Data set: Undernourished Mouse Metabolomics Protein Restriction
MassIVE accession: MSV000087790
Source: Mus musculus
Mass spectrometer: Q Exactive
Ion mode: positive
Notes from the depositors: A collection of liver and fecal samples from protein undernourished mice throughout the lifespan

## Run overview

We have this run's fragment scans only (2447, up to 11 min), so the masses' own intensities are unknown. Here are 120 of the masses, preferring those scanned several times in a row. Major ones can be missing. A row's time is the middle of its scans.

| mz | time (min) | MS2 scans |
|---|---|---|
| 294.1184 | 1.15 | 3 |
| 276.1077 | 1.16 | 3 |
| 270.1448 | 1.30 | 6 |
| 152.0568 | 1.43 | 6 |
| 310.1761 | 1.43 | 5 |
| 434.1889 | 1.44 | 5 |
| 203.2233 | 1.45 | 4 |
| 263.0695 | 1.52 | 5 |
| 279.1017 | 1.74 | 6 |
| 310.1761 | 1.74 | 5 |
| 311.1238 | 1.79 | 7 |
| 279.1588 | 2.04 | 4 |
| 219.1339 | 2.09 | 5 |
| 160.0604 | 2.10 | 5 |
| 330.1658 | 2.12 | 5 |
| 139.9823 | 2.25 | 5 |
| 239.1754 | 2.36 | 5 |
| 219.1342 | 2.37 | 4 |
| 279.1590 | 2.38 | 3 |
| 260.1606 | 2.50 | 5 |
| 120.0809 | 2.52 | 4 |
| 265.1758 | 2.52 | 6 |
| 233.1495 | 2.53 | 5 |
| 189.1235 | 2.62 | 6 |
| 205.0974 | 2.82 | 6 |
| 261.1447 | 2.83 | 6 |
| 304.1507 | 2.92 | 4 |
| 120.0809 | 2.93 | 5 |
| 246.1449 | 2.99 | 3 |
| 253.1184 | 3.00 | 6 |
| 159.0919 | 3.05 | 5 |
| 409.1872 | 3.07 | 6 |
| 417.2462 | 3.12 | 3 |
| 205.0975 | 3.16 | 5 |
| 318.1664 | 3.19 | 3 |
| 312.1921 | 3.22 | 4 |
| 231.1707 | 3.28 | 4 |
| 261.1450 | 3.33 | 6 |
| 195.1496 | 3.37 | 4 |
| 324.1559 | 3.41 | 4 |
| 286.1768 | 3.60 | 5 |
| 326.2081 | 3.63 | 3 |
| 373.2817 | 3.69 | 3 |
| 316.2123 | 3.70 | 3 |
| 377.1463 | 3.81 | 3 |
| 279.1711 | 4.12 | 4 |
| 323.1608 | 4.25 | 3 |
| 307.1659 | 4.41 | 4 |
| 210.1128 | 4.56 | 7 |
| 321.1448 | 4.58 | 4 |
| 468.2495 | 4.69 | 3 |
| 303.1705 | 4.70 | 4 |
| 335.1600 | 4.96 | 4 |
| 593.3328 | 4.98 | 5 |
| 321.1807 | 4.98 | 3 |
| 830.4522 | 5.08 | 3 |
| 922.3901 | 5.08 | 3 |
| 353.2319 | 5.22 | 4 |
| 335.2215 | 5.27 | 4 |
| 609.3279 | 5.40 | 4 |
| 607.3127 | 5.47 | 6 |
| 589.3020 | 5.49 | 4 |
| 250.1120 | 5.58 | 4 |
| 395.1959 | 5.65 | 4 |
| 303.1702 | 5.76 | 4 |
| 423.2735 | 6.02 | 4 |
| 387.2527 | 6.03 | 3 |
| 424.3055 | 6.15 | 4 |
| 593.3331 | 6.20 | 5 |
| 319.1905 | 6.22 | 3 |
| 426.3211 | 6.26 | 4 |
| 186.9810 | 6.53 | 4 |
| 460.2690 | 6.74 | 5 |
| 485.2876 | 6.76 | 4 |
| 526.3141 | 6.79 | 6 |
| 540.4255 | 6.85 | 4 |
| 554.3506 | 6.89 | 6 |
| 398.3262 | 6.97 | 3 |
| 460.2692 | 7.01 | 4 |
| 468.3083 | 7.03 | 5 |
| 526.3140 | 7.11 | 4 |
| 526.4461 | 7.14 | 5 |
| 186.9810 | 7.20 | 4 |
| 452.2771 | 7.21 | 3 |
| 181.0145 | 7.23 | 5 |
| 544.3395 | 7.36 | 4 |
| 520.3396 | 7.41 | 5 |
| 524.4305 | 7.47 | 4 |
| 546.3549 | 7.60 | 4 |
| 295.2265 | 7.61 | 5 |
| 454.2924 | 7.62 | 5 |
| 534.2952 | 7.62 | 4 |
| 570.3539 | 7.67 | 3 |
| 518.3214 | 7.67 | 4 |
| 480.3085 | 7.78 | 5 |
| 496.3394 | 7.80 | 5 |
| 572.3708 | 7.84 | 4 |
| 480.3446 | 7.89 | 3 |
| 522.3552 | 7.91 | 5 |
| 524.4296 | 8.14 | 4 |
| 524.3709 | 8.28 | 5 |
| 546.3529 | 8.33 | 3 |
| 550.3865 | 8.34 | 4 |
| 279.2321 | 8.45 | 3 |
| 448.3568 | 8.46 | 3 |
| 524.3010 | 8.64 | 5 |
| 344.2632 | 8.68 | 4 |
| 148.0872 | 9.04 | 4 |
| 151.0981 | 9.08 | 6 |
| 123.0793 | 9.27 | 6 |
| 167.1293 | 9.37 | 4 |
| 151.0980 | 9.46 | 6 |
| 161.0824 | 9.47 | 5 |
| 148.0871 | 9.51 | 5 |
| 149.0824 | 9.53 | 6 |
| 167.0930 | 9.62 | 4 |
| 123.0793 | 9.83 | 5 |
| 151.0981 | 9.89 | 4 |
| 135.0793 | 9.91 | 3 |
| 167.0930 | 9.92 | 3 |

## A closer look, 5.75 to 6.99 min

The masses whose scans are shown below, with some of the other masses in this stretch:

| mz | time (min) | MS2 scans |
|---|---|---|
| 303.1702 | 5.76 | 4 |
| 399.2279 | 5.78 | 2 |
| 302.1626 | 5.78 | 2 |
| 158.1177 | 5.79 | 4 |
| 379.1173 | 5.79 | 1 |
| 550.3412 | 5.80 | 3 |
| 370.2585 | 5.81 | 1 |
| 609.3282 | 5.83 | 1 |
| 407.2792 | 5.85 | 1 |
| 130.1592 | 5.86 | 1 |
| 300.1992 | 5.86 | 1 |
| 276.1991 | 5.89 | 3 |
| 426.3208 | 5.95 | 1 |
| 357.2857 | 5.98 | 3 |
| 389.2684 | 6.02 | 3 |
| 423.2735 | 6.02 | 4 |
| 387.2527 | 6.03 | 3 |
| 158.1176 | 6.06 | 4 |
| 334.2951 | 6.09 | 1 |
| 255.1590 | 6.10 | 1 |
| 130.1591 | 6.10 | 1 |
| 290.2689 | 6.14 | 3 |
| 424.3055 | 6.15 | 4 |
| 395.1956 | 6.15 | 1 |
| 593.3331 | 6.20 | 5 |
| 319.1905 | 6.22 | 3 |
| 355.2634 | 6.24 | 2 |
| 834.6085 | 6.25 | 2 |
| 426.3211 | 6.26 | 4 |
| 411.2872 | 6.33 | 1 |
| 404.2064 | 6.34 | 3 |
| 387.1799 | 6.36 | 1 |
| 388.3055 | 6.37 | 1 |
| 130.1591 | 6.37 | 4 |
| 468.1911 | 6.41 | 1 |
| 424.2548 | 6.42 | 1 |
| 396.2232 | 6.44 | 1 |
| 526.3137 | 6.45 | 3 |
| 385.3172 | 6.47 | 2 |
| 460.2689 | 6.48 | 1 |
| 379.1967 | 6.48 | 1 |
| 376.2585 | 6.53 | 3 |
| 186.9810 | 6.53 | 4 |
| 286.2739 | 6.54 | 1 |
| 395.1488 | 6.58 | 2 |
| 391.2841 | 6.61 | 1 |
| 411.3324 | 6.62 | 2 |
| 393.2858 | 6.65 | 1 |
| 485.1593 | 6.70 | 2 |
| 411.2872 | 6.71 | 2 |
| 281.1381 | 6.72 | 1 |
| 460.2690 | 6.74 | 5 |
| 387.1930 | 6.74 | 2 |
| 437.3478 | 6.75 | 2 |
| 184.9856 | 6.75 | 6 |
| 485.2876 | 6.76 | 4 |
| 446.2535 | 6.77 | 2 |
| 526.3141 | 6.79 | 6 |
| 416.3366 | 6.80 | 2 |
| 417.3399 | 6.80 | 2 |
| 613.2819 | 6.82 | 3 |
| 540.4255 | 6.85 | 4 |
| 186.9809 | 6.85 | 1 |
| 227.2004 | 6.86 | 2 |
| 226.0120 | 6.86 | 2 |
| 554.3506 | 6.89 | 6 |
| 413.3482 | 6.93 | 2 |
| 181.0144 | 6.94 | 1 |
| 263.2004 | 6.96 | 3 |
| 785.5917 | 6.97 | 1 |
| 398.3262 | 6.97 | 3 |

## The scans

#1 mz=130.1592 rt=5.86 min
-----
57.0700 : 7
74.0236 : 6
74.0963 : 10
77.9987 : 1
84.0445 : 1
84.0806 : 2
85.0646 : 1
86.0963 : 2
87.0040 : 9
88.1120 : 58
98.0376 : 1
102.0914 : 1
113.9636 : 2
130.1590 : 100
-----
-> Ion formula C8H20N+; adduct and structure open. Class: Organonitrogen compounds.
Assigned peaks:
  m/z 57.0700 C4H9+ loss of C4H11N
  m/z 74.0963 C4H12N+ loss of C4H8
  m/z 88.1120 C5H14N+ loss of C3H6
  m/z 130.1590 precursor

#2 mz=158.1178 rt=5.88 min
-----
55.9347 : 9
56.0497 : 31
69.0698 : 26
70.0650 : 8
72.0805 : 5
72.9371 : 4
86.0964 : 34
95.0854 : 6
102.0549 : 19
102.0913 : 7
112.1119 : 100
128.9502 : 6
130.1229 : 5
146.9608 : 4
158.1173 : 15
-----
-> C8H16NO2+; most likely C8H15NO2 as [M+H]+. No structure assigned.
Structure candidates for C8H15NO2 [M+H]+, most likely first:
  0.13 2-(ethenylamino)-4-methylpentanoic acid, C=CNC(CC(C)C)C(=O)O
  0.04 2-methyl-4-(2-methylpropyl)-1,3-oxazolidin-5-one, CC(C)CC1NC(C)OC1=O
  0.83 something else
Assigned peaks:
  m/z 56.0497 C3H6N+
  m/z 69.0698 C5H9+ loss of C3H7NO2
  m/z 70.0650 C4H8N+ loss of C4H8O2
  m/z 72.0805 C4H10N+ loss of C4H6O2
  m/z 86.0964 C5H12N+ loss of C3H4O2
  m/z 95.0854 C7H11+ loss of CH5NO2
  m/z 102.0549 C4H8NO2+ loss of C4H8
  m/z 102.0913 C5H12NO+ loss of C3H4O
  m/z 112.1119 C7H14N+ loss of CH2O2
  m/z 130.1229 C7H16NO+ loss of CO
  m/z 158.1173 precursor

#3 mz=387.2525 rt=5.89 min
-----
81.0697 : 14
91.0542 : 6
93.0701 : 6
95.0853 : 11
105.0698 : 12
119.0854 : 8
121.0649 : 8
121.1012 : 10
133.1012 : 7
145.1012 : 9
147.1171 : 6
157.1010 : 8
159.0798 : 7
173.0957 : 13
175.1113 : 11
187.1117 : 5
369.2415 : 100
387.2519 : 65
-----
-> Ion formula C24H35O4+; adduct and structure open. Class: Steroids and steroid derivatives.
Assigned peaks:
  m/z 81.0697 C6H9+
  m/z 91.0542 C7H7+
  m/z 93.0701 C7H9+
  m/z 95.0853 C7H11+
  m/z 105.0698 C8H9+
  m/z 119.0854 C9H11+
  m/z 121.0649 C8H9O+
  m/z 121.1012 C9H13+
  m/z 133.1012 C10H13+
  m/z 145.1012 C11H13+
  m/z 147.1171 C11H15+
  m/z 157.1010 C12H13+
  m/z 159.0798 C11H11O+
  m/z 173.0957 C12H13O+
  m/z 175.1113 C12H15O+
  m/z 187.1117 C13H15O+
  m/z 369.2415 C24H33O3+ loss of H2O
  m/z 387.2519 precursor

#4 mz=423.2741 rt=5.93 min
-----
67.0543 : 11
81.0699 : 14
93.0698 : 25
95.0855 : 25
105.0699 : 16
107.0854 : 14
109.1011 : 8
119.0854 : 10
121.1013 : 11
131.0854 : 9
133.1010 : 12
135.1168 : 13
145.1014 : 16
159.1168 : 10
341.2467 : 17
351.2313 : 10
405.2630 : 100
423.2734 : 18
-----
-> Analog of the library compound (CC(CCC(=O)O)C1CCC2C3CC(=O)C4CC(O)CCC4(C)C3CCC12C); mass difference +31.9898, +O2. So [M+H]+ of C24H38O6. The scaffold is a hypothesis.
Assigned peaks:
  m/z 81.0699 C6H9+
  m/z 93.0698 C7H9+
  m/z 95.0855 C7H11+
  m/z 105.0699 C8H9+
  m/z 107.0854 C8H11+
  m/z 109.1011 C8H13+
  m/z 119.0854 C9H11+
  m/z 121.1013 C9H13+
  m/z 133.1010 C10H13+
  m/z 135.1168 C10H15+
  m/z 145.1014 C11H13+
  m/z 159.1168 C12H15+
  m/z 405.2630 C24H37O5+ loss of H2O
  m/z 423.2734 precursor

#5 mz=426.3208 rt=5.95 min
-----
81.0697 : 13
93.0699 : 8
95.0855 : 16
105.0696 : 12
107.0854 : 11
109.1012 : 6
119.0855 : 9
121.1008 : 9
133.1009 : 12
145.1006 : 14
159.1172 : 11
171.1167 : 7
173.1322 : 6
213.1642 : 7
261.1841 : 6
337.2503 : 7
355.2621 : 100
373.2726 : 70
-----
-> [M+NH4]+, C24H40O5, CC(CCC(=O)O)C1CCC2C3C(O)CC4CC(O)CCC4(C)C3CC(O)C12C, cholic acid [level 2]. Compound class: Lipids and lipid-like molecules > Steroids and steroid derivatives.
Assigned peaks:
  m/z 81.0697 C6H9+
  m/z 93.0699 C7H9+
  m/z 95.0855 C7H11+
  m/z 105.0696 C8H9+
  m/z 107.0854 C8H11+
  m/z 109.1012 C8H13+
  m/z 119.0855 C9H11+
  m/z 121.1008 C9H13+
  m/z 133.1009 C10H13+
  m/z 145.1006 C11H13+
  m/z 159.1172 C12H15+
  m/z 171.1167 C13H15+
  m/z 173.1322 C13H17+
  m/z 213.1642 C16H21+
  m/z 355.2621 C24H35O2+
  m/z 373.2726 C24H37O3+ loss of 2 H2O + NH3

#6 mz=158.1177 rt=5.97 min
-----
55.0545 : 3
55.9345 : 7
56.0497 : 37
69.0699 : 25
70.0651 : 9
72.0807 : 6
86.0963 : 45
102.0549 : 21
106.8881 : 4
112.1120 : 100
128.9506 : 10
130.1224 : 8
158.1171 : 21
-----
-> C8H16NO2+; most likely C8H15NO2 as [M+H]+. No structure assigned.
Structure candidates for C8H15NO2 [M+H]+, most likely first:
  0.13 2-(ethenylamino)-4-methylpentanoic acid, C=CNC(CC(C)C)C(=O)O
  0.04 2-methyl-4-(2-methylpropyl)-1,3-oxazolidin-5-one, CC(C)CC1NC(C)OC1=O
  0.83 something else
Assigned peaks:
  m/z 56.0497 C3H6N+
  m/z 69.0699 C5H9+ loss of C3H7NO2
  m/z 70.0651 C4H8N+ loss of C4H8O2
  m/z 72.0807 C4H10N+ loss of C4H6O2
  m/z 86.0963 C5H12N+ loss of C3H4O2
  m/z 102.0549 C4H8NO2+ loss of C4H8
  m/z 112.1120 C7H14N+ loss of CH2O2
  m/z 130.1224 C7H16NO+ loss of CO
  m/z 158.1171 precursor

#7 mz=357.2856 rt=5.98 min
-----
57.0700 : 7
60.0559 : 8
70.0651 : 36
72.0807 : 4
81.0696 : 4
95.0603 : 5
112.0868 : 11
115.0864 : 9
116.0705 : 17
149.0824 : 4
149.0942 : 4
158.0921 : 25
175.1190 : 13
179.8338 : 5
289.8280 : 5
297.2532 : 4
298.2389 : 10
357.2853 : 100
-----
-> Level 3: C18H36N4O3 | [M+H]+ | Arg-C12:0 or isomer | NC(N)=NCCCC(NC(=O)CCCCCCCCCCC)C(=O)O Chain, branch and double-bond positions are not determined. (Organic acids and derivatives > Carboxylic acids and derivatives).
Assigned peaks:
  m/z 57.0700 C4H9+
  m/z 70.0651 C4H8N+
  m/z 72.0807 C4H10N+
  m/z 81.0696 C6H9+
  m/z 95.0603 C5H7N2+
  m/z 112.0868 C5H10N3+
  m/z 115.0864 C5H11N2O+
  m/z 116.0705 C5H10NO2+
  m/z 158.0921 C6H12N3O2+
  m/z 175.1190 C6H15N4O2+
  m/z 297.2532 C17H33N2O2+ loss of CH4N2O
  m/z 298.2389 C17H32NO3+ loss of CH5N3
  m/z 357.2853 precursor

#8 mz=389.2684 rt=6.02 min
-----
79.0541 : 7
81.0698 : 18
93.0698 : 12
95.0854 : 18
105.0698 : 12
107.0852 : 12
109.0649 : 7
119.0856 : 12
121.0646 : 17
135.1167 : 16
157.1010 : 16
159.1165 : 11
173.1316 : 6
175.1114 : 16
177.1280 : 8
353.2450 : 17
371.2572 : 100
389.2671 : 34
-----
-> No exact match. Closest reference: ChenoDeoxyCholic acid, CC(CCC(=O)O)C1CCC2C3C(O)CC4CC(O)CCC4(C)C3CCC12C ([M+H-H2O]+ 375.2894), shifted by +13.9793 (+O -H2). Ion formula C24H37O4+. Suggests CH2 oxidized to a carbonyl. The link is tentative.
Assigned peaks:
  m/z 79.0541 C6H7+
  m/z 81.0698 C6H9+
  m/z 93.0698 C7H9+
  m/z 95.0854 C7H11+
  m/z 105.0698 C8H9+
  m/z 107.0852 C8H11+
  m/z 109.0649 C7H9O+
  m/z 119.0856 C9H11+
  m/z 121.0646 C8H9O+
  m/z 135.1167 C10H15+
  m/z 157.1010 C12H13+
  m/z 159.1165 C12H15+
  m/z 173.1316 C13H17+
  m/z 175.1114 C12H15O+
  m/z 177.1280 C12H17O+
  m/z 371.2572 C24H35O3+ loss of H2O
  m/z 389.2671 precursor

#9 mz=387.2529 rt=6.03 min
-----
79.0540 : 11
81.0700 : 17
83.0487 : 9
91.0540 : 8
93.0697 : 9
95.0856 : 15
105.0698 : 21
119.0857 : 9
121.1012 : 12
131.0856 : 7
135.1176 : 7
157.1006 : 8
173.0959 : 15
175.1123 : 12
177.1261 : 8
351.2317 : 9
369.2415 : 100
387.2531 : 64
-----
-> Comes out with scan 4, and together they fit one molecule, C24H38O6, as [M+H]+ there and [M+H-2H2O]+ here. So this ion is probably C24H35O4+.
Assigned peaks:
  m/z 79.0540 C6H7+
  m/z 81.0700 C6H9+
  m/z 83.0487 C5H7O+
  m/z 91.0540 C7H7+
  m/z 93.0697 C7H9+
  m/z 95.0856 C7H11+
  m/z 105.0698 C8H9+
  m/z 119.0857 C9H11+
  m/z 121.1012 C9H13+
  m/z 131.0856 C10H11+
  m/z 135.1176 C10H15+
  m/z 157.1006 C12H13+
  m/z 173.0959 C12H13O+
  m/z 175.1123 C12H15O+
  m/z 351.2317 C24H31O2+ loss of 2 H2O
  m/z 369.2415 C24H33O3+ loss of H2O
  m/z 387.2531 precursor

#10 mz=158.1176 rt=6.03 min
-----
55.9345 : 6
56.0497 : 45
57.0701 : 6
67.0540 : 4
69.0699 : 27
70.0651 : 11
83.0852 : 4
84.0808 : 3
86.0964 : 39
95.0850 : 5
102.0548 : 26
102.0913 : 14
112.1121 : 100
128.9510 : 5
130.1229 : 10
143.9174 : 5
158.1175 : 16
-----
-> C8H16NO2+; most likely C8H15NO2 as [M+H]+. No structure assigned.
Structure candidates for C8H15NO2 [M+H]+, most likely first:
  0.13 2-(ethenylamino)-4-methylpentanoic acid, C=CNC(CC(C)C)C(=O)O
  0.04 2-methyl-4-(2-methylpropyl)-1,3-oxazolidin-5-one, CC(C)CC1NC(C)OC1=O
  0.83 something else
Assigned peaks:
  m/z 56.0497 C3H6N+
  m/z 57.0701 C4H9+
  m/z 69.0699 C5H9+ loss of C3H7NO2
  m/z 70.0651 C4H8N+ loss of C4H8O2
  m/z 86.0964 C5H12N+ loss of C3H4O2
  m/z 95.0850 C7H11+ loss of CH5NO2
  m/z 102.0548 C4H8NO2+ loss of C4H8
  m/z 102.0913 C5H12NO+ loss of C3H4O
  m/z 112.1121 C7H14N+ loss of CH2O2
  m/z 130.1229 C7H16NO+ loss of CO
  m/z 158.1175 precursor

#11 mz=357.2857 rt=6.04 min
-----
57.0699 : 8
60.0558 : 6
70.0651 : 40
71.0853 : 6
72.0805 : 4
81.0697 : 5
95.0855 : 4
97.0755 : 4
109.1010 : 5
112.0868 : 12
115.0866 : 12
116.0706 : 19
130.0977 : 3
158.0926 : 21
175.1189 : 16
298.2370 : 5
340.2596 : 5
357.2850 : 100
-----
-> Neutral formula C18H36N4O3 ([M+H]+); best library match Arg-C12:0, SMILES CCCCCCCCCCCC(=O)NC(CCCN=C(N)N)C(=O)O. Chain isomers are possible. Compound class: Carboxylic acids and derivatives.
Assigned peaks:
  m/z 57.0699 C4H9+
  m/z 70.0651 C4H8N+
  m/z 71.0853 C5H11+
  m/z 72.0805 C4H10N+
  m/z 81.0697 C6H9+
  m/z 95.0855 C7H11+
  m/z 97.0755 C5H9N2+
  m/z 109.1010 C8H13+
  m/z 112.0868 C5H10N3+
  m/z 115.0866 C5H11N2O+
  m/z 116.0706 C5H10NO2+
  m/z 130.0977 C5H12N3O+
  m/z 158.0926 C6H12N3O2+
  m/z 175.1189 C6H15N4O2+
  m/z 298.2370 C17H32NO3+ loss of CH5N3
  m/z 340.2596 C18H34N3O3+ loss of NH3
  m/z 357.2850 precursor

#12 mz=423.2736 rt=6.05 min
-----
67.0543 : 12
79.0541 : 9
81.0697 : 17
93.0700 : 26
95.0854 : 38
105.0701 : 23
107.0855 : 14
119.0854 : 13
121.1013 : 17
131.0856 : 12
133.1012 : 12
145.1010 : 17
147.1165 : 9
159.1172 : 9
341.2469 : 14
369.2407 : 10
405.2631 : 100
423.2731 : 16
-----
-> Best ion formula, uncertain: C24H39O6+.
Assigned peaks:
  m/z 67.0543 C5H7+
  m/z 79.0541 C6H7+
  m/z 81.0697 C6H9+
  m/z 93.0700 C7H9+
  m/z 95.0854 C7H11+
  m/z 105.0701 C8H9+
  m/z 107.0855 C8H11+
  m/z 119.0854 C9H11+
  m/z 121.1013 C9H13+
  m/z 131.0856 C10H11+
  m/z 133.1012 C10H13+
  m/z 145.1010 C11H13+
  m/z 147.1165 C11H15+
  m/z 159.1172 C12H15+
  m/z 341.2469 C23H33O2+
  m/z 369.2407 C24H33O3+ loss of 3 H2O
  m/z 405.2631 C24H37O5+ loss of H2O
  m/z 423.2731 precursor

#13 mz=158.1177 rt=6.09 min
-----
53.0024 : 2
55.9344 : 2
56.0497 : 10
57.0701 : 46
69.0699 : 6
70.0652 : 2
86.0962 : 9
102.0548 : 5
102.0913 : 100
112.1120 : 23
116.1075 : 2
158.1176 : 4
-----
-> C8H16NO2+; most likely C8H15NO2 as [M+H]+. No structure assigned.
Assigned peaks:
  m/z 56.0497 C3H6N+
  m/z 57.0701 C4H9+
  m/z 69.0699 C5H9+ loss of C3H7NO2
  m/z 86.0962 C5H12N+ loss of C3H4O2
  m/z 102.0548 C4H8NO2+ loss of C4H8
  m/z 102.0913 C5H12NO+ loss of C3H4O
  m/z 112.1120 C7H14N+ loss of CH2O2
  m/z 158.1176 precursor

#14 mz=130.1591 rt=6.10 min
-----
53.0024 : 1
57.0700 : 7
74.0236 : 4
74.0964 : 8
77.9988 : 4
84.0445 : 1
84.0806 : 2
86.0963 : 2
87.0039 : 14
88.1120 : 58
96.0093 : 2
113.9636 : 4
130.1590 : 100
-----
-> Ion formula C8H20N+; adduct and structure open. Class: Organonitrogen compounds.
Assigned peaks:
  m/z 57.0700 C4H9+ loss of C4H11N
  m/z 74.0964 C4H12N+ loss of C4H8
  m/z 88.1120 C5H14N+ loss of C3H6
  m/z 130.1590 precursor

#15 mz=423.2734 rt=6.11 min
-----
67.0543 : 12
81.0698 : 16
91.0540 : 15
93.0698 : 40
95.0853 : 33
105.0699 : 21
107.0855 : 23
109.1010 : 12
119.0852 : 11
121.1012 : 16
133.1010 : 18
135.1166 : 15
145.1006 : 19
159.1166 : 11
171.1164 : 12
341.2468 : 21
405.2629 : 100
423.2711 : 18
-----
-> C24H39O6+; most likely C24H38O6 as [M+H]+. No structure assigned.
Assigned peaks:
  m/z 67.0543 C5H7+
  m/z 81.0698 C6H9+
  m/z 91.0540 C7H7+
  m/z 93.0698 C7H9+
  m/z 95.0853 C7H11+
  m/z 105.0699 C8H9+
  m/z 107.0855 C8H11+
  m/z 109.1010 C8H13+
  m/z 119.0852 C9H11+
  m/z 121.1012 C9H13+
  m/z 133.1010 C10H13+
  m/z 135.1166 C10H15+
  m/z 145.1006 C11H13+
  m/z 159.1166 C12H15+
  m/z 171.1164 C13H15+
  m/z 341.2468 C23H33O2+
  m/z 405.2629 C24H37O5+ loss of H2O
  m/z 423.2711 precursor

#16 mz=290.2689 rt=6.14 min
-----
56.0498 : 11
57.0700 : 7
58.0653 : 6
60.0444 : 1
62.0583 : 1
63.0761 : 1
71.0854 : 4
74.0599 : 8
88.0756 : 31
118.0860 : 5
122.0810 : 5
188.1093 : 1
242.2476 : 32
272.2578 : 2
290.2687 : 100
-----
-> C16H36NO3+; most likely C16H35NO3 as [M+H]+. No structure assigned. Class: Organonitrogen compounds.
Structure candidates for C16H35NO3 [M+H]+, most likely first:
  0.49 N,N-bis(2-hydroxyethyl)dodecan-1-amine oxide, CCCCCCCCCCCC[N+]([O-])(CCO)CCO
  0.51 something else
Assigned peaks:
  m/z 56.0498 C3H6N+
  m/z 57.0700 C4H9+
  m/z 58.0653 C3H8N+
  m/z 60.0444 C2H6NO+
  m/z 71.0854 C5H11+
  m/z 74.0599 C3H8NO+
  m/z 88.0756 C4H10NO+
  m/z 118.0860 C5H12NO2+
  m/z 122.0810 C4H12NO3+
  m/z 242.2476 C15H32NO+ loss of CH4O2
  m/z 272.2578 C16H34NO2+ loss of H2O
  m/z 290.2687 precursor

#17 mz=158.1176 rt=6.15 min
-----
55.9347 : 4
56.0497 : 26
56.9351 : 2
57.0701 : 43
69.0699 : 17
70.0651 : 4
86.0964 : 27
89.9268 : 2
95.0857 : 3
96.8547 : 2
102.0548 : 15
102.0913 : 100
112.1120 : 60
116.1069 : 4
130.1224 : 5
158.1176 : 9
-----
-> C8H16NO2+; most likely C8H15NO2 as [M+H]+. No structure assigned.
Assigned peaks:
  m/z 56.0497 C3H6N+
  m/z 57.0701 C4H9+
  m/z 69.0699 C5H9+ loss of C3H7NO2
  m/z 70.0651 C4H8N+ loss of C4H8O2
  m/z 86.0964 C5H12N+ loss of C3H4O2
  m/z 102.0548 C4H8NO2+ loss of C4H8
  m/z 102.0913 C5H12NO+ loss of C3H4O
  m/z 112.1120 C7H14N+ loss of CH2O2
  m/z 130.1224 C7H16NO+ loss of CO
  m/z 158.1176 precursor

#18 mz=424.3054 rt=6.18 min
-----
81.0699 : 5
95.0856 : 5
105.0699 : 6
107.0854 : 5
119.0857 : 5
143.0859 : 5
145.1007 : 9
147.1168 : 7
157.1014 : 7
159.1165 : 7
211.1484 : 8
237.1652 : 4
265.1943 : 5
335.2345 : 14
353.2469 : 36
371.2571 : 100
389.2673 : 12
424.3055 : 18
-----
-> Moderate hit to 3-Dehydrocholic acid, CC(CCC(=O)O)C1CCC2C3C(O)CC4CC(=O)CCC4(C)C3CC(O)C12C; C24H38O5 as [M+NH4]+. The formula is firmer than the structure. Belongs to Lipids and lipid-like molecules / Steroids and steroid derivatives.
Assigned peaks:
  m/z 81.0699 C6H9+
  m/z 95.0856 C7H11+
  m/z 105.0699 C8H9+
  m/z 107.0854 C8H11+
  m/z 119.0857 C9H11+
  m/z 143.0859 C11H11+
  m/z 145.1007 C11H13+
  m/z 147.1168 C11H15+
  m/z 157.1014 C12H13+
  m/z 159.1165 C12H15+
  m/z 211.1484 C16H19+
  m/z 353.2469 C24H33O2+
  m/z 371.2571 C24H35O3+ loss of 2 H2O + NH3
  m/z 424.3055 precursor

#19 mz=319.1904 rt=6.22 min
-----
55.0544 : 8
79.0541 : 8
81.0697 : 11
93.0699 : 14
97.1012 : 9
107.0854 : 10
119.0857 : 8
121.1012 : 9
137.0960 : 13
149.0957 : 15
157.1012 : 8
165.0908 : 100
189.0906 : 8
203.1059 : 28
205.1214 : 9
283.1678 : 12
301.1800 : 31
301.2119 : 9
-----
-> Ion formula C19H27O4+; adduct and structure open.
Assigned peaks:
  m/z 55.0544 C4H7+
  m/z 79.0541 C6H7+
  m/z 81.0697 C6H9+
  m/z 93.0699 C7H9+
  m/z 97.1012 C7H13+
  m/z 107.0854 C8H11+
  m/z 119.0857 C9H11+
  m/z 121.1012 C9H13+
  m/z 137.0960 C9H13O+
  m/z 149.0957 C10H13O+
  m/z 157.1012 C12H13+
  m/z 165.0908 C10H13O2+
  m/z 189.0906 C12H13O2+
  m/z 203.1059 C13H15O2+
  m/z 205.1214 C13H17O2+
  m/z 283.1678 C19H23O2+ loss of 2 H2O
  m/z 301.1800 C19H25O3+ loss of H2O

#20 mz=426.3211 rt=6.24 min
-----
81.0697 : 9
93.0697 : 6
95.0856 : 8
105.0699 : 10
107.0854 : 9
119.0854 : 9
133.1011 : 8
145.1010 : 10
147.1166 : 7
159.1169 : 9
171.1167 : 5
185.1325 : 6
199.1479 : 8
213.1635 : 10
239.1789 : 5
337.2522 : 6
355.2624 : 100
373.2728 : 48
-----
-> Neutral formula C24H40O5 ([M+NH4]+); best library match cholic acid, SMILES CC(CCC(=O)O)C1CCC2C3C(O)CC4CC(O)CCC4(C)C3CC(O)C12C. Isomers are not excluded. (Steroids and steroid derivatives).
Assigned peaks:
  m/z 81.0697 C6H9+
  m/z 93.0697 C7H9+
  m/z 95.0856 C7H11+
  m/z 105.0699 C8H9+
  m/z 107.0854 C8H11+
  m/z 119.0854 C9H11+
  m/z 133.1011 C10H13+
  m/z 145.1010 C11H13+
  m/z 147.1166 C11H15+
  m/z 159.1169 C12H15+
  m/z 171.1167 C13H15+
  m/z 185.1325 C14H17+
  m/z 199.1479 C15H19+
  m/z 213.1635 C16H21+
  m/z 337.2522 C24H33O+
  m/z 355.2624 C24H35O2+
  m/z 373.2728 C24H37O3+ loss of 2 H2O + NH3

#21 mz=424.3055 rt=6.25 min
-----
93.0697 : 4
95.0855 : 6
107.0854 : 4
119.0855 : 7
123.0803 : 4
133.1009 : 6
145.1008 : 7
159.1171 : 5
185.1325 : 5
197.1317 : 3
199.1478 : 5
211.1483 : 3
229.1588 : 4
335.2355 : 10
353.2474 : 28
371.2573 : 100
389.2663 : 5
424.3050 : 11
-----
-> Formula C24H38O5, ion [M+NH4]+. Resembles 3-Dehydrocholic acid (CC(CCC(=O)O)C1CCC2C3C(O)CC4CC(=O)CCC4(C)C3CC(O)C12C) but not peak for peak; possibly an isomer. Compound class: Lipids and lipid-like molecules / Steroids and steroid derivatives.
Assigned peaks:
  m/z 93.0697 C7H9+
  m/z 95.0855 C7H11+
  m/z 107.0854 C8H11+
  m/z 119.0855 C9H11+
  m/z 123.0803 C8H11O+
  m/z 133.1009 C10H13+
  m/z 145.1008 C11H13+
  m/z 159.1171 C12H15+
  m/z 185.1325 C14H17+
  m/z 197.1317 C15H17+
  m/z 199.1478 C15H19+
  m/z 211.1483 C16H19+
  m/z 335.2355 C24H31O+
  m/z 353.2474 C24H33O2+
  m/z 371.2573 C24H35O3+ loss of 2 H2O + NH3
  m/z 424.3050 precursor

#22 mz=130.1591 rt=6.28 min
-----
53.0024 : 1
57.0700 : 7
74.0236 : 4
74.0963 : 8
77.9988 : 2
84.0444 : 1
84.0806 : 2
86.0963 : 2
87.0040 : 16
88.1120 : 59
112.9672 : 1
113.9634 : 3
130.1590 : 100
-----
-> Ion formula C8H20N+; adduct and structure open. Class: Organonitrogen compounds.
Assigned peaks:
  m/z 57.0700 C4H9+ loss of C4H11N
  m/z 74.0963 C4H12N+ loss of C4H8
  m/z 88.1120 C5H14N+ loss of C3H6
  m/z 130.1590 precursor

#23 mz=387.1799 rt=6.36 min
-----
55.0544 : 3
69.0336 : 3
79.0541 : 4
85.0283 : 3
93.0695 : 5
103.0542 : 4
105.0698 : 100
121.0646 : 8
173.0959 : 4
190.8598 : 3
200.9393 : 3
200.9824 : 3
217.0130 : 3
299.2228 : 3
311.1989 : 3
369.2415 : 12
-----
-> C22H27O6+; most likely C22H26O6 as [M+H]+. No structure assigned.
Structure candidates for C22H26O6 [M+H]+, most likely first:
  0.51 Cc1ccc(C2OC3COC(c4ccc(C)cc4)OC3C(C(O)CO)O2)cc1
  0.05 Cc1ccc(C2OCC(C3OC(c4ccc(C)cc4)OC3C(O)CO)O2)cc1
  0.04 Cc1ccc(C2OCC(C(O)C(O)C3COC(c4ccc(C)cc4)O3)O2)cc1
  0.40 something else
Assigned peaks:
  m/z 93.0695 C7H9+
  m/z 105.0698 C8H9+
  m/z 121.0646 C8H9O+

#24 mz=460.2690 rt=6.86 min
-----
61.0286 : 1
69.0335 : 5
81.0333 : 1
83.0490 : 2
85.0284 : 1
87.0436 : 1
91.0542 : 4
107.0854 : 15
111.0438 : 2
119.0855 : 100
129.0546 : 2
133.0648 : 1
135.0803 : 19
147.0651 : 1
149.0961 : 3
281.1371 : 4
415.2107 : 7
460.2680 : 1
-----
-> Best ion formula, uncertain: C26H38NO6+. A better scan would help confirm this.
Assigned peaks:
  m/z 69.0335 C4H5O+
  m/z 91.0542 C7H7+
  m/z 107.0854 C8H11+
  m/z 119.0855 C9H11+
  m/z 135.0803 C9H11O+
  m/z 415.2107 C24H31O6+ loss of C2H7N
  m/z 460.2680 precursor

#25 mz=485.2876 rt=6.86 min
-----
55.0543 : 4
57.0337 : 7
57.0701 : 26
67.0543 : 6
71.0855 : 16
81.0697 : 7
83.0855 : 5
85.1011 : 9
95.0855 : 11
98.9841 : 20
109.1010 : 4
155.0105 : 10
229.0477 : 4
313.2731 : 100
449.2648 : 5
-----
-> Tentatively the lipid LPG 16:0 (C22H45O9P, [M+H]+).
Assigned peaks:
  m/z 55.0543 C4H7+
  m/z 57.0337 C3H5O+
  m/z 57.0701 C4H9+
  m/z 67.0543 C5H7+
  m/z 71.0855 C5H11+
  m/z 81.0697 C6H9+
  m/z 83.0855 C6H11+
  m/z 85.1011 C6H13+
  m/z 95.0855 C7H11+
  m/z 98.9841 H4O4P+
  m/z 155.0105 C3H8O5P+
  m/z 313.2731 C19H37O3+
  m/z 449.2648 C22H42O7P+ loss of 2 H2O

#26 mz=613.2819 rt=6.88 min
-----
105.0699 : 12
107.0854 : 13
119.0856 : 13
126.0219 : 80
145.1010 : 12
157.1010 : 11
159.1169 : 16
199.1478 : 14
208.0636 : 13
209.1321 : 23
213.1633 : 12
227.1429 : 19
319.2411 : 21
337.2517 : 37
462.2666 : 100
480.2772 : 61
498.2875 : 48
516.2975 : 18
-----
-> Ion formula C26H49N2O10S2+; adduct and structure open. Class: Steroids and steroid derivatives.
Assigned peaks:
  m/z 105.0699 C8H9+
  m/z 107.0854 C8H11+
  m/z 119.0856 C9H11+
  m/z 126.0219 C2H8NO3S+
  m/z 145.1010 C11H13+
  m/z 157.1010 C12H13+
  m/z 159.1169 C12H15+
  m/z 199.1478 C15H19+
  m/z 208.0636 C7H14NO4S+
  m/z 213.1633 C16H21+
  m/z 227.1429 C16H19O+
  m/z 516.2975 C26H46NO7S+ loss of H3NO3S

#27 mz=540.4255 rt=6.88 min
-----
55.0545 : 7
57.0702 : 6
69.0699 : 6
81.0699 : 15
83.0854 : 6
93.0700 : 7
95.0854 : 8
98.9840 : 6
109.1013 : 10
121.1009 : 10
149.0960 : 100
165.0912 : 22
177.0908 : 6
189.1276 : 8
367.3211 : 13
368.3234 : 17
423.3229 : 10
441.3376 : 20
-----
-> C31H58NO6+; most likely C31H54O6 as [M+NH4]+. No structure assigned. A better scan would help confirm this.
Assigned peaks:
  m/z 55.0545 C4H7+
  m/z 57.0702 C4H9+
  m/z 69.0699 C5H9+
  m/z 81.0699 C6H9+
  m/z 83.0854 C6H11+
  m/z 93.0700 C7H9+
  m/z 95.0854 C7H11+
  m/z 109.1013 C8H13+
  m/z 121.1009 C9H13+
  m/z 149.0960 C10H13O+
  m/z 165.0912 C10H13O2+
  m/z 177.0908 C11H13O2+
  m/z 189.1276 C13H17O+
  m/z 367.3211 C23H43O3+
  m/z 441.3376 C29H45O3+

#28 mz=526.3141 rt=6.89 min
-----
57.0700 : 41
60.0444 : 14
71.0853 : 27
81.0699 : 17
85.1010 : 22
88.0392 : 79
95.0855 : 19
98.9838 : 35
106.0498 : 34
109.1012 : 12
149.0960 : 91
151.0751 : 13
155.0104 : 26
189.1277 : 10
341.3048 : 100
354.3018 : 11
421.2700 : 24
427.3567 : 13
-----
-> Tentatively the lipid LPS 18:0 (C24H48NO9P, [M+H]+).
Assigned peaks:
  m/z 57.0700 C4H9+
  m/z 60.0444 C2H6NO+
  m/z 71.0853 C5H11+
  m/z 81.0699 C6H9+
  m/z 85.1010 C6H13+
  m/z 88.0392 C3H6NO2+
  m/z 95.0855 C7H11+
  m/z 98.9838 H4O4P+
  m/z 106.0498 C3H8NO3+
  m/z 109.1012 C8H13+
  m/z 149.0960 C10H13O+
  m/z 151.0751 C9H11O2+
  m/z 155.0104 C3H8O5P+
  m/z 189.1277 C13H17O+
  m/z 341.3048 C21H41O3+
  m/z 354.3018 C21H40NO3+
  m/z 421.2700 C21H42O6P+

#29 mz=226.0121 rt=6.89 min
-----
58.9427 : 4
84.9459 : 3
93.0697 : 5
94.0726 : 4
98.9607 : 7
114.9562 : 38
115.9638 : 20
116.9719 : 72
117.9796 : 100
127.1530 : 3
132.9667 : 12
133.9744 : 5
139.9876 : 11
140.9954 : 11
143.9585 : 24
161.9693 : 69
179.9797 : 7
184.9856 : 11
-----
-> Likely inorganic or metal-containing ion.

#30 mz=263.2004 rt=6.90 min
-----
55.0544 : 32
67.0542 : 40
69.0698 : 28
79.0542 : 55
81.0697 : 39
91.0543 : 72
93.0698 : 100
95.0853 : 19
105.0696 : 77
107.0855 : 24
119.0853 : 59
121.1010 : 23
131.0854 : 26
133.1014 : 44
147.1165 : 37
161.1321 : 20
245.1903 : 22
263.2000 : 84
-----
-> Tentatively the lipid FA 17:3;O (C17H28O3, [M+H-H2O]+).
Assigned peaks:
  m/z 55.0544 C4H7+
  m/z 67.0542 C5H7+
  m/z 69.0698 C5H9+
  m/z 79.0542 C6H7+
  m/z 81.0697 C6H9+
  m/z 91.0543 C7H7+
  m/z 93.0698 C7H9+
  m/z 95.0853 C7H11+
  m/z 105.0696 C8H9+
  m/z 107.0855 C8H11+
  m/z 119.0853 C9H11+
  m/z 121.1010 C9H13+
  m/z 131.0854 C10H11+
  m/z 133.1014 C10H13+
  m/z 147.1165 C11H15+
  m/z 161.1321 C12H17+
  m/z 245.1903 C17H25O+ loss of H2O
  m/z 263.2000 precursor

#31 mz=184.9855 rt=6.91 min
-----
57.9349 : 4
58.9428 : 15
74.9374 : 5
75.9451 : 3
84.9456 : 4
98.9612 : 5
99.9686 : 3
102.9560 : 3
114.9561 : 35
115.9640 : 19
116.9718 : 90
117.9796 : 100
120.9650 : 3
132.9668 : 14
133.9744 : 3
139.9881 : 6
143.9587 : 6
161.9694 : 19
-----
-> Likely inorganic or metal-containing ion.

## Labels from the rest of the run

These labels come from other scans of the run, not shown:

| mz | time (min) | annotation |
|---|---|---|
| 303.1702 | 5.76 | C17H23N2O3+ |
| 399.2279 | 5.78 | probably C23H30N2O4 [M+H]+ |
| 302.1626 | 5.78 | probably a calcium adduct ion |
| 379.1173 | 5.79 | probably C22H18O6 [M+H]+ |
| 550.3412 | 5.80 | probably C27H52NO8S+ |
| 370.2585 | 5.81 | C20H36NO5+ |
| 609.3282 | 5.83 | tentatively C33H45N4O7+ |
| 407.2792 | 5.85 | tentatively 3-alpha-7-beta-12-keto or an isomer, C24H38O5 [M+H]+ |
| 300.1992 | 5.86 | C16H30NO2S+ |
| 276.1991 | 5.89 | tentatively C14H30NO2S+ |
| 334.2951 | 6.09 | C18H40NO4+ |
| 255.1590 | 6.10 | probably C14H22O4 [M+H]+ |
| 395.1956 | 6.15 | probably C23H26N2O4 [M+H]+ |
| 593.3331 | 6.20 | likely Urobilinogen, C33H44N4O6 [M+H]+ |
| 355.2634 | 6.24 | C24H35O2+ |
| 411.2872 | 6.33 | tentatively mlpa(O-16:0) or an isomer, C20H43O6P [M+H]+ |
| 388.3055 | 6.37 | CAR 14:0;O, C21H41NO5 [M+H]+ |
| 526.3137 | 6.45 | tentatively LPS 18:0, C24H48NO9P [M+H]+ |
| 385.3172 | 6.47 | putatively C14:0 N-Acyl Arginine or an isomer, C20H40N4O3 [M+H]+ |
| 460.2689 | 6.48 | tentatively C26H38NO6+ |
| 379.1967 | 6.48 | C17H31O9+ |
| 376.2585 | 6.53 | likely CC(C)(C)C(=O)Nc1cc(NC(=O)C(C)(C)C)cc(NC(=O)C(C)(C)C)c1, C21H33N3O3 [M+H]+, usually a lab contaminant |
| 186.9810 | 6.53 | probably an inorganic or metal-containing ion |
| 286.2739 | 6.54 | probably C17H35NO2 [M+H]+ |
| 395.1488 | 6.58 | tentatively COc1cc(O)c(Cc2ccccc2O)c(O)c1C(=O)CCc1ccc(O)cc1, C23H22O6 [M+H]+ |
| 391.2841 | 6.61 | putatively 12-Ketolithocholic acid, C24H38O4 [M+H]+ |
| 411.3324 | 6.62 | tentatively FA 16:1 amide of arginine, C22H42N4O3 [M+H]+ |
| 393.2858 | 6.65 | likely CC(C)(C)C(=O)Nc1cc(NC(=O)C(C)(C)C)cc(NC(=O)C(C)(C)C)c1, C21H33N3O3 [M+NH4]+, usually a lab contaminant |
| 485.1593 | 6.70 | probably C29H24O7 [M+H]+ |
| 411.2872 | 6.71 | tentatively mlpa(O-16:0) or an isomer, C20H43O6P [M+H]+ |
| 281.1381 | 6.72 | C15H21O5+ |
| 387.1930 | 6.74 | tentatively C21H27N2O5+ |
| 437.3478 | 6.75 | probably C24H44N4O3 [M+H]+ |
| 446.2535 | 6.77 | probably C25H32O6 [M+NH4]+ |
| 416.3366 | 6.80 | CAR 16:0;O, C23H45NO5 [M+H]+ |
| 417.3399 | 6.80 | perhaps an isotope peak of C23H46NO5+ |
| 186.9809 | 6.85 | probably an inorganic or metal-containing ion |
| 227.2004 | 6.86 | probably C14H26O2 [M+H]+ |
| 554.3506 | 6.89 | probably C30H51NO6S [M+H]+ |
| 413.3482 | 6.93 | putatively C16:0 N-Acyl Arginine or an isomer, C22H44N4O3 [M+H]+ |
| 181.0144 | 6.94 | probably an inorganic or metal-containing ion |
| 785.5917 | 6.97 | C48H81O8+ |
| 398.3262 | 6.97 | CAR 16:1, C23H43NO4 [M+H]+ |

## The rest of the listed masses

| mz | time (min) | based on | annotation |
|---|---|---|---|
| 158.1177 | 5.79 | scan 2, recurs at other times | probably C8H15NO2 [M+H]+ (perhaps background, or a peak's tail) |
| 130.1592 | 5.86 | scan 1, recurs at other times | C8H20N+ (perhaps background, or a peak's tail) |
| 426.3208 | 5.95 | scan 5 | putatively cholic acid, C24H40O5 [M+NH4]+ |
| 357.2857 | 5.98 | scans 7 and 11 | putatively Arg-C12:0 or an isomer, C18H36N4O3 [M+H]+ |
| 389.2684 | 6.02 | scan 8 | C24H37O4+ |
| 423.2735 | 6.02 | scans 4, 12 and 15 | probably C24H38O6 [M+H]+ |
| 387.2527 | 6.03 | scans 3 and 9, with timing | probably [M+H-2H2O]+ of the molecule that gives 423.2735 (C24H38O6) |
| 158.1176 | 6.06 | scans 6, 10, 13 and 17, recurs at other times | probably C8H15NO2 [M+H]+ (perhaps background, or a peak's tail) |
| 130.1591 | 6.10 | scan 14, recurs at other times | C8H20N+ (perhaps background, or a peak's tail) |
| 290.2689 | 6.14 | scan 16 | probably C16H35NO3 [M+H]+ |
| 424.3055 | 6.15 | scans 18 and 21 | tentatively 3-Dehydrocholic acid or an isomer, C24H38O5 [M+NH4]+ |
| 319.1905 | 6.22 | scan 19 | C19H27O4+ |
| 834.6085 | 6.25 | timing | probably [2M+NH4]+ of the molecule that gives 426.3211 (putatively cholic acid) |
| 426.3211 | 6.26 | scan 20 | putatively cholic acid, C24H40O5 [M+NH4]+ |
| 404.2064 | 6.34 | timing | probably [M+NH4]+ of the molecule that gives 387.1799 (C22H26O6) |
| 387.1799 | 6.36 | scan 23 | probably C22H26O6 [M+H]+ |
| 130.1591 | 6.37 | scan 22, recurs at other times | C8H20N+ (perhaps background, or a peak's tail) |
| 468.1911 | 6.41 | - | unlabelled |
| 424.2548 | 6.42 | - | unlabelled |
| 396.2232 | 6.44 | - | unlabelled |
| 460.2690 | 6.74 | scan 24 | tentatively C26H38NO6+ |
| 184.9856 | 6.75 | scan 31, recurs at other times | probably an inorganic or metal-containing ion (perhaps background, or a peak's tail) |
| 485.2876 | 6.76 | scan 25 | tentatively LPG 16:0, C22H45O9P [M+H]+ |
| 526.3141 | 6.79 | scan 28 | tentatively LPS 18:0, C24H48NO9P [M+H]+ |
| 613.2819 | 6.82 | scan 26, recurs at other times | C26H49N2O10S2+ (perhaps background, or a peak's tail) |
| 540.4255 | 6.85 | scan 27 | probably C31H54O6 [M+NH4]+ |
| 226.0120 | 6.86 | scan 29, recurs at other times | probably an inorganic or metal-containing ion (perhaps background, or a peak's tail) |
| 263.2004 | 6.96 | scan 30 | tentatively FA 17:3;O, C17H28O3 [M+H-H2O]+ |

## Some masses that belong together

- At 6.02 min, 2 masses probably come from one molecule, C24H38O6: 423.2735 [M+H]+ and 387.2527 [M+H-2H2O]+.
- At 6.26 min, 2 masses probably come from one molecule, putatively cholic acid (C24H40O5): 426.3211 [M+NH4]+ and 834.6085 [2M+NH4]+.
- At 6.36 min, 2 masses probably come from one molecule, C22H26O6: 387.1799 [M+H]+ and 404.2064 [M+NH4]+.